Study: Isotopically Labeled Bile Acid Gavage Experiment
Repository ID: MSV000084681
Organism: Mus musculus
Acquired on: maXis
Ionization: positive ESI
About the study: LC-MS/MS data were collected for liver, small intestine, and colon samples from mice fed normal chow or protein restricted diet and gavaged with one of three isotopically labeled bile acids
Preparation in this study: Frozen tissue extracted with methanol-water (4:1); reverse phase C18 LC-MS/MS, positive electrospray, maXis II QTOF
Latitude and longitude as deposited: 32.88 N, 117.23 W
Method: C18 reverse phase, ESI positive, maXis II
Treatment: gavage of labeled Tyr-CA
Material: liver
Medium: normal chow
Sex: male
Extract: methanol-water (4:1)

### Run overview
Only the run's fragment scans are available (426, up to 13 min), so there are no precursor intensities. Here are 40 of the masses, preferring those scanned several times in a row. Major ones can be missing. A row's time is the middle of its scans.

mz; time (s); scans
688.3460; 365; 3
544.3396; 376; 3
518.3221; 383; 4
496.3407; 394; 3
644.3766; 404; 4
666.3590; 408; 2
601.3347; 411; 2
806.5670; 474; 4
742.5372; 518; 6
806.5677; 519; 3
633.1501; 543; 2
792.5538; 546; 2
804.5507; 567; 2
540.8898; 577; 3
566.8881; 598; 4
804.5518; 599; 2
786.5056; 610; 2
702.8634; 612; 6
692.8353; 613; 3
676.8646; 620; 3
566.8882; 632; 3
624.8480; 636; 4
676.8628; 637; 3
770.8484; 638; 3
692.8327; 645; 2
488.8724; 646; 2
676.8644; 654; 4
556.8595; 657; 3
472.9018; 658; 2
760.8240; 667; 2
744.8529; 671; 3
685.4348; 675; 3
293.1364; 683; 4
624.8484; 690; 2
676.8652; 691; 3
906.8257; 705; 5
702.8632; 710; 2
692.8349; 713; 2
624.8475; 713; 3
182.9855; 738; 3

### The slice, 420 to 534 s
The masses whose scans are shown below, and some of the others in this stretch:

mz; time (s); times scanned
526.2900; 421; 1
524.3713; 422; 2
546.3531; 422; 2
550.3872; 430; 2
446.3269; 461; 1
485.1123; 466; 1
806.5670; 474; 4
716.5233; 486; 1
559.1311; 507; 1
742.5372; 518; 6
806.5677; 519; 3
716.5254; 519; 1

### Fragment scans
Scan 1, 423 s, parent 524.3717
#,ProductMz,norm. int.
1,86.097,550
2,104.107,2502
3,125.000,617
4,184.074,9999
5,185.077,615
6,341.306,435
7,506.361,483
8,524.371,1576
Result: Assigned ions: 184.074 C5H15NO4P+, 125.000 C2H6O4P+, 104.107 C5H14NO+, 86.097 C5H12N+. lysophosphatidylcholine; LPC 18:0; C26H54NO7P; [M+H]+. Branching and the place of the chain on the backbone are not determined.

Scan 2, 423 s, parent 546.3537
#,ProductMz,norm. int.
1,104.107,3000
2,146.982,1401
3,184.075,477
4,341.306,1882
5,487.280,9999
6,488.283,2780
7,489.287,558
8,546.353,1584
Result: Appears at about the same time as scan 1, and together they fit one molecule, C26H54NO7P, as [M+H]+ there and [M+Na]+ here. Fragments: 487.280 C23H45NaO7P+, 104.107 C5H14NO+. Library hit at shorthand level: LPC 18:0 | C26H54NO7P | [M+Na]+. The spectrum gives chain length, not branching or attachment site.

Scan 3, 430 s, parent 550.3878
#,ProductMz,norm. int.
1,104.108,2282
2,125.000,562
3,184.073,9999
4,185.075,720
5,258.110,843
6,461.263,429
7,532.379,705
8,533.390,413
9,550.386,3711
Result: Fragment formulas: 258.110 C8H21NO6P+, 184.073 C5H15NO4P+, 104.108 C5H14NO+. Level 3: LPC 20:1 | C28H56NO7P | [M+H]+. Double-bond position and branching are not determined.

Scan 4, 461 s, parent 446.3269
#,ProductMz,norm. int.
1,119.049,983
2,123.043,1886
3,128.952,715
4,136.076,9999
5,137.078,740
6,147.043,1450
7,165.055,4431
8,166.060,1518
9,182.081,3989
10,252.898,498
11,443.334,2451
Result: Peaks explained: 182.081 C9H12NO3+, 165.055 C9H9O3+, 136.076 C8H10NO+. Composition C27H44NO4+; not identified further. Likely class: Carboxylic acids and derivatives.

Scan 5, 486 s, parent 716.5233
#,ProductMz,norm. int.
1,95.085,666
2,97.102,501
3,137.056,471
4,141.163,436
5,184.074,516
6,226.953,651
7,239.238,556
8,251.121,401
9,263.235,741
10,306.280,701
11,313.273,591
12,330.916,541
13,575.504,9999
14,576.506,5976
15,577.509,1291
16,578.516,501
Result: Assigned ions: 575.504 C37H67O4+, 306.280 C20H36NO+, 95.085 C7H11+. Composition C39H75NO8P+; not identified further. Likely class: Glycerophospholipids.

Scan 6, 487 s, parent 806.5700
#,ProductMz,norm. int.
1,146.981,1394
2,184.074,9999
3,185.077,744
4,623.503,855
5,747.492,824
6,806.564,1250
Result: Likely formula C46H80NO8P ([M+H]+, ion C46H81NO8P+). Likely class: Glycerophospholipids.

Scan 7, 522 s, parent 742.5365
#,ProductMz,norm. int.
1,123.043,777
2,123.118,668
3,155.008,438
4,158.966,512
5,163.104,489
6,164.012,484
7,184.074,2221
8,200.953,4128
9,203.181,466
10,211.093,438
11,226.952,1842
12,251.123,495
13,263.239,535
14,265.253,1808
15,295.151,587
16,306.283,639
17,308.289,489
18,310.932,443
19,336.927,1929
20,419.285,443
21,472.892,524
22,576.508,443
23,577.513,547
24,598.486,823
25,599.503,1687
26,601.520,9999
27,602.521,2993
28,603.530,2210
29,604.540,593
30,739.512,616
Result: Fragments: 601.520 C39H69O4+, 599.503 C39H67O4+, 265.253 C18H33O+, 184.074 C5H15NO4P+. Composition C41H77NO8P+; not identified further.

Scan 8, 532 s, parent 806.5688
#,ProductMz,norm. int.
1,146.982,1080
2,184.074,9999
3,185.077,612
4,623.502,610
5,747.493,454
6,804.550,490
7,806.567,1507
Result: Likely formula C46H80NO8P ([M+H]+, ion C46H81NO8P+). Likely class: Glycerophospholipids.

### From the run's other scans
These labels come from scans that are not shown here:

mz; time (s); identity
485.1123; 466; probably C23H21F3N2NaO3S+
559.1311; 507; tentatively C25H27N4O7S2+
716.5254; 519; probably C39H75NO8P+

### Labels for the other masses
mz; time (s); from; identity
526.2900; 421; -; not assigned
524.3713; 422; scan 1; LPC 18:0, C26H54NO7P [M+H]+
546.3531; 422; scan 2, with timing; probably [M+Na]+ of the molecule that gives 524.3713 (LPC 18:0)
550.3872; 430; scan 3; LPC 20:1, C28H56NO7P [M+H]+
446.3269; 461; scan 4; C27H44NO4+
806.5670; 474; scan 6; probably C46H80NO8P [M+H]+
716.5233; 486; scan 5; C39H75NO8P+
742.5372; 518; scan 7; C41H77NO8P+
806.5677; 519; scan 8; probably C46H80NO8P [M+H]+

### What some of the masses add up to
- At 422 s, 2 masses probably come from one molecule, LPC 18:0 (C26H54NO7P): 524.3713 [M+H]+ and 546.3531 [M+Na]+.